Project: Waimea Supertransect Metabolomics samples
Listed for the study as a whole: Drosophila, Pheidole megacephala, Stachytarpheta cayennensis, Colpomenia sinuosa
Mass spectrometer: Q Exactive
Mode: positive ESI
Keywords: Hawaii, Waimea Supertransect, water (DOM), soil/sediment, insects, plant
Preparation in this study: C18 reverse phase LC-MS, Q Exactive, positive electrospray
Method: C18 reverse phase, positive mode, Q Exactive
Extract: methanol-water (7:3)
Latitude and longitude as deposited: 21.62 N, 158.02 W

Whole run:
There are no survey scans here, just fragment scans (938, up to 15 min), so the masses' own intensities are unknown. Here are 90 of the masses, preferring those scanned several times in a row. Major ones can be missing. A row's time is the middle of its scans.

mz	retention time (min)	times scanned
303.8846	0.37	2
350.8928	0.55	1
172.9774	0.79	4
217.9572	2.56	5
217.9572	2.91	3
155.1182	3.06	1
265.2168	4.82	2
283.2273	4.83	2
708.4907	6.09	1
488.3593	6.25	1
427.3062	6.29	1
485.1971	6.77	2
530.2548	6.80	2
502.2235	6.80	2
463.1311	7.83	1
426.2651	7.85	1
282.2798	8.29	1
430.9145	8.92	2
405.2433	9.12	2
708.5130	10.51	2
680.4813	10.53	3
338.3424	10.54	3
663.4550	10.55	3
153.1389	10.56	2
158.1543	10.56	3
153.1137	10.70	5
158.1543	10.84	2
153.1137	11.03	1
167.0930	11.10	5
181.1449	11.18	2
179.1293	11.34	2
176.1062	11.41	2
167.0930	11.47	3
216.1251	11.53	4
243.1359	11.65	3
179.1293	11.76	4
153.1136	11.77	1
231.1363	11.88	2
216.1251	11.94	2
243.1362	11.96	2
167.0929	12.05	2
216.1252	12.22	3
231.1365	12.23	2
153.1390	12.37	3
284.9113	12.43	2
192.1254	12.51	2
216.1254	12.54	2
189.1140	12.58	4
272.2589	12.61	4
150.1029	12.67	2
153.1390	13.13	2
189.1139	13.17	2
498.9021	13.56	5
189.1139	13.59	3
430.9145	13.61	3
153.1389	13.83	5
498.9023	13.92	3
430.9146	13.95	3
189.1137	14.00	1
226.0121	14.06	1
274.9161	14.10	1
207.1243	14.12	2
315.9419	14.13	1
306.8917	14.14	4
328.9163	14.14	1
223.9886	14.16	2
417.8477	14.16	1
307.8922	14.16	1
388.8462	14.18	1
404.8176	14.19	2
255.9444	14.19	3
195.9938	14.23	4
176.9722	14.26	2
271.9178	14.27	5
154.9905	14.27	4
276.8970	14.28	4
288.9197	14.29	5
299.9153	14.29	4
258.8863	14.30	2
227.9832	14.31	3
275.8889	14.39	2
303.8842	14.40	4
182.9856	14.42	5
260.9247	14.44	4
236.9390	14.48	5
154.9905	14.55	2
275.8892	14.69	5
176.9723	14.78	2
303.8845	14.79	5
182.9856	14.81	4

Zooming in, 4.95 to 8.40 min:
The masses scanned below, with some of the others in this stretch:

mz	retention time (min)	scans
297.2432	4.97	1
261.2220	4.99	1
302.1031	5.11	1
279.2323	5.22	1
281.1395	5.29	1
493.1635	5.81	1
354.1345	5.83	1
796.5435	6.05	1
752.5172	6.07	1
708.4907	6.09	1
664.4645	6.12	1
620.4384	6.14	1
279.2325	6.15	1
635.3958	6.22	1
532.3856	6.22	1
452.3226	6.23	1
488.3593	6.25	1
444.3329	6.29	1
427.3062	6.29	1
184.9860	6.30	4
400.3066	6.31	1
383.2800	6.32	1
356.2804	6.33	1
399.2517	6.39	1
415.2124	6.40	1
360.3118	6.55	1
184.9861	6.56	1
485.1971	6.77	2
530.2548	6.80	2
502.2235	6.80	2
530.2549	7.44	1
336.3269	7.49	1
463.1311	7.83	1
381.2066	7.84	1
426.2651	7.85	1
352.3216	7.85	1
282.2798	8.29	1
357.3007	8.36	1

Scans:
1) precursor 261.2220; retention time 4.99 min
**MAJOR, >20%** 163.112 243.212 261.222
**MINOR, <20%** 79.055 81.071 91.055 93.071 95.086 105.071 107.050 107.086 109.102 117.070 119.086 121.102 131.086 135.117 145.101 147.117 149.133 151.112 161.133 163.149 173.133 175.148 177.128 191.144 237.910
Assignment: Composition C18H29O+; not identified further. Confidence 1.00.
Peaks: m/z 79.055 C6H7+ | m/z 81.071 C6H9+ | m/z 91.055 C7H7+ | m/z 93.071 C7H9+ | m/z 95.086 C7H11+ | m/z 105.071 C8H9+ | m/z 107.050 C7H7O+ | m/z 107.086 C8H11+ | m/z 109.102 C8H13+ | m/z 117.070 C9H9+ | m/z 119.086 C9H11+ | m/z 121.102 C9H13+ | m/z 131.086 C10H11+ | m/z 135.117 C10H15+ | m/z 145.101 C11H13+ | m/z 147.117 C11H15+ | m/z 149.133 C11H17+ | m/z 151.112 C10H15O+ | m/z 161.133 C12H17+ | m/z 163.112 C11H15O+ loss of C7H14 | m/z 163.149 C12H19+ loss of C6H10O | m/z 173.133 C13H17+ loss of C5H12O | m/z 175.148 C13H19+ loss of C5H10O | m/z 177.128 C12H17O+ loss of C6H12 | m/z 191.144 C13H19O+ loss of C5H10 | m/z 243.212 C18H27+ loss of H2O | m/z 261.222 C18H29O+ (precursor)

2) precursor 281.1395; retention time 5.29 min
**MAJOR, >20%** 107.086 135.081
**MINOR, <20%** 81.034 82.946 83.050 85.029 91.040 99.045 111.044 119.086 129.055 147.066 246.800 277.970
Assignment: Composition C15H21O5+; not identified further. Confidence 0.99.
Peaks: m/z 81.034 C5H5O+ | m/z 83.050 C5H7O+ | m/z 85.029 C4H5O2+ | m/z 91.040 C3H7O3+ | m/z 99.045 C5H7O2+ | m/z 107.086 C8H11+ | m/z 111.044 C6H7O2+ | m/z 119.086 C9H11+ | m/z 129.055 C6H9O3+ | m/z 135.081 C9H11O+ | m/z 147.066 C6H11O4+
Structure candidates for C15H22O6 [M+H-H2O]+, most likely first: Cc1ccc(C2OC(CO)C(O)C(C(O)CO)O2)cc1C, p=0.09 | Cc1ccc(C2OCC(O)C(C(O)C(O)CO)O2)c(C)c1, p=0.05 | something else, p=0.86

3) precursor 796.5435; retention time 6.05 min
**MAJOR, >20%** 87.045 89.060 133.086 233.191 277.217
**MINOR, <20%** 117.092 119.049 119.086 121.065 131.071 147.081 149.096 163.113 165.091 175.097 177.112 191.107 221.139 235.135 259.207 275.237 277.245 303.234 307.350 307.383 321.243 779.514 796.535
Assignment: Likely formula C40H74O14 ([M+NH4]+, ion C40H78NO14+). Confidence 0.96. Class: Benzene and substituted derivatives.
Peaks: m/z 87.045 C4H7O2+ | m/z 89.060 C4H9O2+ | m/z 119.086 C9H11+ | m/z 121.065 C8H9O+ | m/z 131.071 C6H11O3+ | m/z 133.086 C6H13O3+ | m/z 147.081 C10H11O+ | m/z 149.096 C10H13O+ | m/z 165.091 C10H13O2+ | m/z 177.112 C8H17O4+ | m/z 191.107 C12H15O2+ | m/z 221.139 C10H21O5+ | m/z 233.191 C16H25O+ | m/z 277.217 C18H29O2+
Structure candidates for C40H74O14 [M+NH4]+, most likely first: Triton X-100.13, CC(C)(C)CC(C)(C)c1ccc(OCCOCCOCCOCCOCCOCCOCCOCCOCCOCCOCCOCCOCCO)cc1, p=0.48 | CCCCCCCCc1ccc(OCCOCCOCCOCCOCCOCCOCCOCCOCCOCCOCCOCCOCCO)cc1, p=0.15 | something else, p=0.37

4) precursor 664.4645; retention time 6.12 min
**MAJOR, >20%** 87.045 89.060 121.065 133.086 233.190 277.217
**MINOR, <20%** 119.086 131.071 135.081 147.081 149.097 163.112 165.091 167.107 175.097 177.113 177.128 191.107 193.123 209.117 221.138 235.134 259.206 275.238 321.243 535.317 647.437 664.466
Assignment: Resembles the [M+NH4]+ spectrum of Nonoxynol-9 (CCCCCCCCCc1ccc(OCCOCCOCCOCCOCCOCCOCCOCCOCCO)cc1, m/z 634.4525); the precursor differs by +CH2O. So [M+NH4]+ of C34H62O11. The scaffold is a hypothesis.
Peaks: m/z 87.045 C4H7O2+ | m/z 89.060 C4H9O2+ | m/z 119.086 C9H11+ | m/z 121.065 C8H9O+ | m/z 131.071 C6H11O3+ | m/z 133.086 C6H13O3+ | m/z 135.081 C9H11O+ | m/z 147.081 C10H11O+ | m/z 149.097 C10H13O+ | m/z 163.112 C11H15O+ | m/z 165.091 C10H13O2+ | m/z 175.097 C8H15O4+ | m/z 177.113 C8H17O4+ | m/z 191.107 C12H15O2+ | m/z 193.123 C12H17O2+ | m/z 209.117 C12H17O3+ | m/z 277.217 C18H29O2+ | m/z 664.466 C34H66NO11+ (precursor)

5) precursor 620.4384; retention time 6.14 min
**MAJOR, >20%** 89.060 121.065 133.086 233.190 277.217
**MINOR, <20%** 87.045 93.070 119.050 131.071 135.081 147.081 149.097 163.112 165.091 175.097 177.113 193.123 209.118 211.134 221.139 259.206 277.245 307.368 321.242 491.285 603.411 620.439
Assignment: Level 3: related to the [M+NH4]+ ion of Nonoxynol-9, CCCCCCCCCc1ccc(OCCOCCOCCOCCOCCOCCOCCOCCOCCO)cc1, with -CH2 (-14.0157 Da). Formula C32H58O10, [M+NH4]+. Reads as one CH2 fewer (demethylated form or lower homolog). The link is tentative.
Peaks: m/z 87.045 C4H7O2+ | m/z 89.060 C4H9O2+ | m/z 93.070 C7H9+ | m/z 119.050 C8H7O+ | m/z 121.065 C8H9O+ | m/z 131.071 C6H11O3+ | m/z 133.086 C6H13O3+ | m/z 135.081 C9H11O+ | m/z 147.081 C10H11O+ | m/z 149.097 C10H13O+ | m/z 163.112 C11H15O+ | m/z 165.091 C10H13O2+ | m/z 175.097 C8H15O4+ | m/z 177.113 C8H17O4+ | m/z 193.123 C12H17O2+ | m/z 209.118 C12H17O3+ | m/z 211.134 C12H19O3+ | m/z 221.139 C10H21O5+ | m/z 233.190 C16H25O+ | m/z 259.206 C18H27O+ | m/z 277.217 C18H29O2+ | m/z 603.411 C32H59O10+ loss of NH3 | m/z 620.439 C32H62NO10+ (precursor)

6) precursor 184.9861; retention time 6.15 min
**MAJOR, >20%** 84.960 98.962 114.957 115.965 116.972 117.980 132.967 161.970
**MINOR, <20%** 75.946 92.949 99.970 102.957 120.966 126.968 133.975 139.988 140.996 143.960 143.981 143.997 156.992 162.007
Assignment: Likely inorganic or metal-containing ion. Confidence 0.80.

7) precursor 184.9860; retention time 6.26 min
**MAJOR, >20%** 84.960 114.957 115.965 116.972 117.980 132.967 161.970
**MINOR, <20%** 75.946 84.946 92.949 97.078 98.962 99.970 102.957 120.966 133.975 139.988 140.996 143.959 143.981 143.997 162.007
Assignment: Likely inorganic or metal-containing ion. Confidence 0.80.

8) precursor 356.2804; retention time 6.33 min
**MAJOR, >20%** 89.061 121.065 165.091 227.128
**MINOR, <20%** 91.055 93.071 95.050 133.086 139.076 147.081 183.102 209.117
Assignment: Composition C20H38NO4+; not identified further. Confidence 1.00. Class: Benzene and substituted derivatives.
Peaks: m/z 93.071 C7H9+ | m/z 121.065 C8H9O+ | m/z 139.076 C8H11O2+ | m/z 165.091 C10H13O2+ | m/z 227.128 C12H19O4+

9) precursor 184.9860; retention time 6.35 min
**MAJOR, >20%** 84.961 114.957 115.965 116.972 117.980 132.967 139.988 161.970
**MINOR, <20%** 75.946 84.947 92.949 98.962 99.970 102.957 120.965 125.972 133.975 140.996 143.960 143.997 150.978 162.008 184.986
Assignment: Likely inorganic or metal-containing ion. Confidence 0.80.

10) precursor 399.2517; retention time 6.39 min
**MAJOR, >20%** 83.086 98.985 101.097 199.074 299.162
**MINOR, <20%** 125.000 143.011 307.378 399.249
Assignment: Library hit: Tri(butoxyethyl)phosphate; C18H39O7P; [M+H]+; C(COP(=O)(OCCOCCCC)OCCOCCCC)OCCCC. Belongs to Organic acids and derivatives > Organic phosphoric acids and derivatives.
Peaks: m/z 83.086 C6H11+ | m/z 98.985 H4O4P+ | m/z 101.097 C6H13O+ | m/z 125.000 C2H6O4P+ | m/z 143.011 C2H8O5P+ | m/z 199.074 C6H16O5P+ | m/z 399.249 C18H40O7P+ (precursor)

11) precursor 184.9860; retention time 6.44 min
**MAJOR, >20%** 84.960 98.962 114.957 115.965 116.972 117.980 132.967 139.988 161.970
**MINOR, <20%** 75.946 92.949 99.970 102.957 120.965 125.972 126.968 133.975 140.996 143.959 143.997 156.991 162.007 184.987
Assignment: Likely inorganic or metal-containing ion. Confidence 0.80.

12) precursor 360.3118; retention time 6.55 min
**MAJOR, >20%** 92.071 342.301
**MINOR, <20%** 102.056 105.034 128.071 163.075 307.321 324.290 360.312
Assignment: Likely formula C20H41NO4 ([M+H]+, ion C20H42NO4+). Confidence 0.98.
Peaks: m/z 92.071 C3H10NO2+ | m/z 102.056 C4H8NO2+ | m/z 105.034 C7H5O+ | m/z 128.071 C6H10NO2+ | m/z 324.290 C20H38NO2+ loss of 2 H2O | m/z 342.301 C20H40NO3+ loss of H2O | m/z 360.312 C20H42NO4+ (precursor)

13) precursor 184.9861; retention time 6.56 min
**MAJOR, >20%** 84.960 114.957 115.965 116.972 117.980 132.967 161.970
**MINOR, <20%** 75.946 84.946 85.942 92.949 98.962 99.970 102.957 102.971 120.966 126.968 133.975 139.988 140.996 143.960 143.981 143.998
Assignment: Likely inorganic or metal-containing ion. Confidence 0.80.

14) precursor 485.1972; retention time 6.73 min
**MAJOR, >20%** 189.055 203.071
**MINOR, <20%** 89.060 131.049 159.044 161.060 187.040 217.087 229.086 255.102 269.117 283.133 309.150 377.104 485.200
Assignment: Likely formula C30H28O6 ([M+H]+, ion C30H29O6+). Confidence 0.74. Class: Coumarins and derivatives.
Peaks: m/z 131.049 C9H7O+ | m/z 159.044 C10H7O2+ | m/z 189.055 C11H9O3+ | m/z 203.071 C12H11O3+ | m/z 229.086 C14H13O3+ | m/z 255.102 C16H15O3+ | m/z 377.104 C22H17O6+ | m/z 485.200 C30H29O6+ (precursor)
Structure candidates for C30H28O6 [M+H]+, most likely first: Thamnosin, COc1cc2oc(=O)ccc2cc1C=CC1(C)CCC(C)=CC1c1cc2ccc(=O)oc2cc1OC, p=0.07 | C=C(C)C1C(c2c(OC)ccc3ccc(=O)oc23)C=C(C)CC1c1c(OC)ccc2ccc(=O)oc12, p=0.04 | COc1ccc2ccc(=O)oc2c1C=CC1(C)CCC(C)=CC1c1c(OC)ccc2ccc(=O)oc12, p=0.04 | something else, p=0.85

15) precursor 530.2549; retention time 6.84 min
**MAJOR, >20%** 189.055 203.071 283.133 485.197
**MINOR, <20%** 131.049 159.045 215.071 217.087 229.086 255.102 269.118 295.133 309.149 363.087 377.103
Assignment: Mass differences fit C2H7N to 485.197. Formula candidates: C32H36NO6+, score 0.73. If C32H36NO6+: assigned product ions: 485.197 C30H29O6+, 377.103 C22H17O6+, 309.149 C20H21O3+, 283.133 C18H19O3+, 269.118 C17H17O3+, 255.102 C16H15O3+, 229.086 C14H13O3+, 203.071 C12H11O3+, 189.055 C11H9O3+, 131.049 C9H7O+. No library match.

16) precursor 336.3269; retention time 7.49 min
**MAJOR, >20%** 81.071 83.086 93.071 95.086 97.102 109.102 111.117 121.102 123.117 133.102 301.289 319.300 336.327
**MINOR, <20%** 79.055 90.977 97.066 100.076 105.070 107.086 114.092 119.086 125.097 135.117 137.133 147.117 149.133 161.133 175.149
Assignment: Likely formula C22H41NO ([M+H]+, ion C22H42NO+). Confidence 0.95.
Peaks: m/z 79.055 C6H7+ | m/z 81.071 C6H9+ | m/z 83.086 C6H11+ | m/z 93.071 C7H9+ | m/z 95.086 C7H11+ | m/z 97.066 C6H9O+ | m/z 97.102 C7H13+ | m/z 100.076 C5H10NO+ | m/z 105.070 C8H9+ | m/z 107.086 C8H11+ | m/z 109.102 C8H13+ | m/z 111.117 C8H15+ | m/z 114.092 C6H12NO+ | m/z 119.086 C9H11+ | m/z 121.102 C9H13+ | m/z 123.117 C9H15+ | m/z 125.097 C8H13O+ | m/z 133.102 C10H13+ | m/z 135.117 C10H15+ | m/z 137.133 C10H17+ | m/z 147.117 C11H15+ | m/z 149.133 C11H17+ | m/z 161.133 C12H17+ | m/z 175.149 C13H19+ | m/z 336.327 C22H42NO+ (precursor)

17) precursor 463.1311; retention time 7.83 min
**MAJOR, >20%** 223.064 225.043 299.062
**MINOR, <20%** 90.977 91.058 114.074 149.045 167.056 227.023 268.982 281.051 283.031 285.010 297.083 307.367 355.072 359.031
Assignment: [M+H-2H2O]+ of C23H25F3N2O5S; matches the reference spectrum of CC1CN(c2ccc(OC(F)(F)F)cc2)CC(C)N1S(=O)(=O)c1cccc2c1CC(C(=O)O)C2.
Peaks: m/z 91.058 C4H11S+ | m/z 281.051 C16H11NO2S+• | m/z 297.083 C20H10FN2+ | m/z 299.062 C16H13NO3S+• | m/z 355.072 C19H13F2N2OS+ | m/z 359.031 C17H9F2N2O3S+

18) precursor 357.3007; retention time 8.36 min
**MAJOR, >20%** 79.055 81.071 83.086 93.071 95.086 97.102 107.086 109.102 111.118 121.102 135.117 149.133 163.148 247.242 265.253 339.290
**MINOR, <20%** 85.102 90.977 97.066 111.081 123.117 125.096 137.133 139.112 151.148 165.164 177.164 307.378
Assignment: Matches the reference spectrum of MG 18:1: C21H40O4, ion [M+H]+. Class: monoacylglycerol.
Peaks: m/z 81.071 C6H9+ | m/z 83.086 C6H11+ | m/z 85.102 C6H13+ | m/z 93.071 C7H9+ | m/z 95.086 C7H11+ | m/z 97.066 C6H9O+ | m/z 97.102 C7H13+ | m/z 107.086 C8H11+ | m/z 109.102 C8H13+ | m/z 111.081 C7H11O+ | m/z 111.118 C8H15+ | m/z 121.102 C9H13+ | m/z 123.117 C9H15+ | m/z 125.096 C8H13O+ | m/z 135.117 C10H15+ | m/z 137.133 C10H17+ | m/z 139.112 C9H15O+ | m/z 149.133 C11H17+ | m/z 151.148 C11H19+ | m/z 163.148 C12H19+ | m/z 165.164 C12H21+ | m/z 177.164 C13H21+ | m/z 247.242 C18H31+ | m/z 265.253 C18H33O+ loss of C3H8O3 | m/z 339.290 C21H39O3+ loss of H2O

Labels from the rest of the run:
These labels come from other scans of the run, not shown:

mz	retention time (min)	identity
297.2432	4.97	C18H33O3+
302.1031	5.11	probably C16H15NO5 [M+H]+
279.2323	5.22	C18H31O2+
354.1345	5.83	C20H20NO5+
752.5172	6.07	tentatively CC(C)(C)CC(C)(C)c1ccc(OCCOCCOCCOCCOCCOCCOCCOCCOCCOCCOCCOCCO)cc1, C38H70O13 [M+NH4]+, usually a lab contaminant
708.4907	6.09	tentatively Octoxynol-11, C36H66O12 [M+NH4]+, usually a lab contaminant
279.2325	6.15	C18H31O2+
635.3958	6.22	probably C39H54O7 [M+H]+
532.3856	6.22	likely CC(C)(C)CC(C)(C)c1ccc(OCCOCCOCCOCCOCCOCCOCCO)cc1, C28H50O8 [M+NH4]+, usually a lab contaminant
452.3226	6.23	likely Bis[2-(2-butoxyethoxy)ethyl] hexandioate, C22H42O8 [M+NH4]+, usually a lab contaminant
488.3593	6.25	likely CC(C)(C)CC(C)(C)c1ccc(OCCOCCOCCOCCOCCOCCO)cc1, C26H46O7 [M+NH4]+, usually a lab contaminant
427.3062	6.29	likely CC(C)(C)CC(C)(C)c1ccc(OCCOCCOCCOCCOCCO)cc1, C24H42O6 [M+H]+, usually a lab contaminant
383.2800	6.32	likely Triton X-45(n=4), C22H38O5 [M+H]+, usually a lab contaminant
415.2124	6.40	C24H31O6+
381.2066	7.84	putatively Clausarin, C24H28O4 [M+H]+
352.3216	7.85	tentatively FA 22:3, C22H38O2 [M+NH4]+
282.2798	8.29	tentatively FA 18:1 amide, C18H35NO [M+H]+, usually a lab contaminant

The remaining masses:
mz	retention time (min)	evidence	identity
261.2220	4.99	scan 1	C18H29O+
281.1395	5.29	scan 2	C15H21O5+
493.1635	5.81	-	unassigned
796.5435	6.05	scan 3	probably C40H74O14 [M+NH4]+, in a PEG-type series, so probably a contaminant
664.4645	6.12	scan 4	probably C34H62O11 [M+NH4]+, in a PEG-type series, so probably a contaminant
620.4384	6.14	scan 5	probably C32H58O10 [M+NH4]+, in a PEG-type series, so probably a contaminant
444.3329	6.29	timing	probably [M+NH4]+ of the molecule that gives 427.3062 (likely CC(C)(C)CC(C)(C)c1ccc(OCCOCCOCCOCCOCCO)cc1), usually a lab contaminant
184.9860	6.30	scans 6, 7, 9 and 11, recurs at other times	probably an inorganic or metal-containing ion (perhaps background, or a peak's tail)
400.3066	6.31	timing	probably [M+NH4]+ of the molecule that gives 383.2800 (likely Triton X-45(n=4)), usually a lab contaminant
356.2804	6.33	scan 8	C20H38NO4+, in a PEG-type series, so probably a contaminant
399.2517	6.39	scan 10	putatively Tri(butoxyethyl)phosphate, C18H39O7P [M+H]+, usually a lab contaminant
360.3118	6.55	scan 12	probably C20H41NO4 [M+H]+
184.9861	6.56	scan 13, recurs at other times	probably an inorganic or metal-containing ion (perhaps background, or a peak's tail)
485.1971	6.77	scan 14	probably C30H28O6 [M+H]+
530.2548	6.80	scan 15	unassigned
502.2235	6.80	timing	probably [M+NH4]+ of the molecule that gives 485.1971 (C30H28O6)
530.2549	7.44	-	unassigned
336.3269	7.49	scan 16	probably C22H41NO [M+H]+
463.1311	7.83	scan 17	putatively CC1CN(c2ccc(OC(F)(F)F)cc2)CC(C)N1S(=O)(=O)c1cccc2c1CC(C(=O)O)C2, C23H25F3N2O5S [M+H-2H2O]+
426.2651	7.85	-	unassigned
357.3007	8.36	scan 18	putatively MG 18:1, C21H40O4 [M+H]+

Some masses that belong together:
- At 6.29 min, 2 masses probably come from one molecule, likely CC(C)(C)CC(C)(C)c1ccc(OCCOCCOCCOCCOCCO)cc1 (C24H42O6), usually a lab contaminant: 427.3062 [M+H]+ and 444.3329 [M+NH4]+.
- At 6.32 min, 2 masses probably come from one molecule, likely Triton X-45(n=4) (C22H38O5), usually a lab contaminant: 383.2800 [M+H]+ and 400.3066 [M+NH4]+.
- At 6.77 min, 2 masses probably come from one molecule, C30H28O6: 485.1971 [M+H]+ and 502.2235 [M+NH4]+.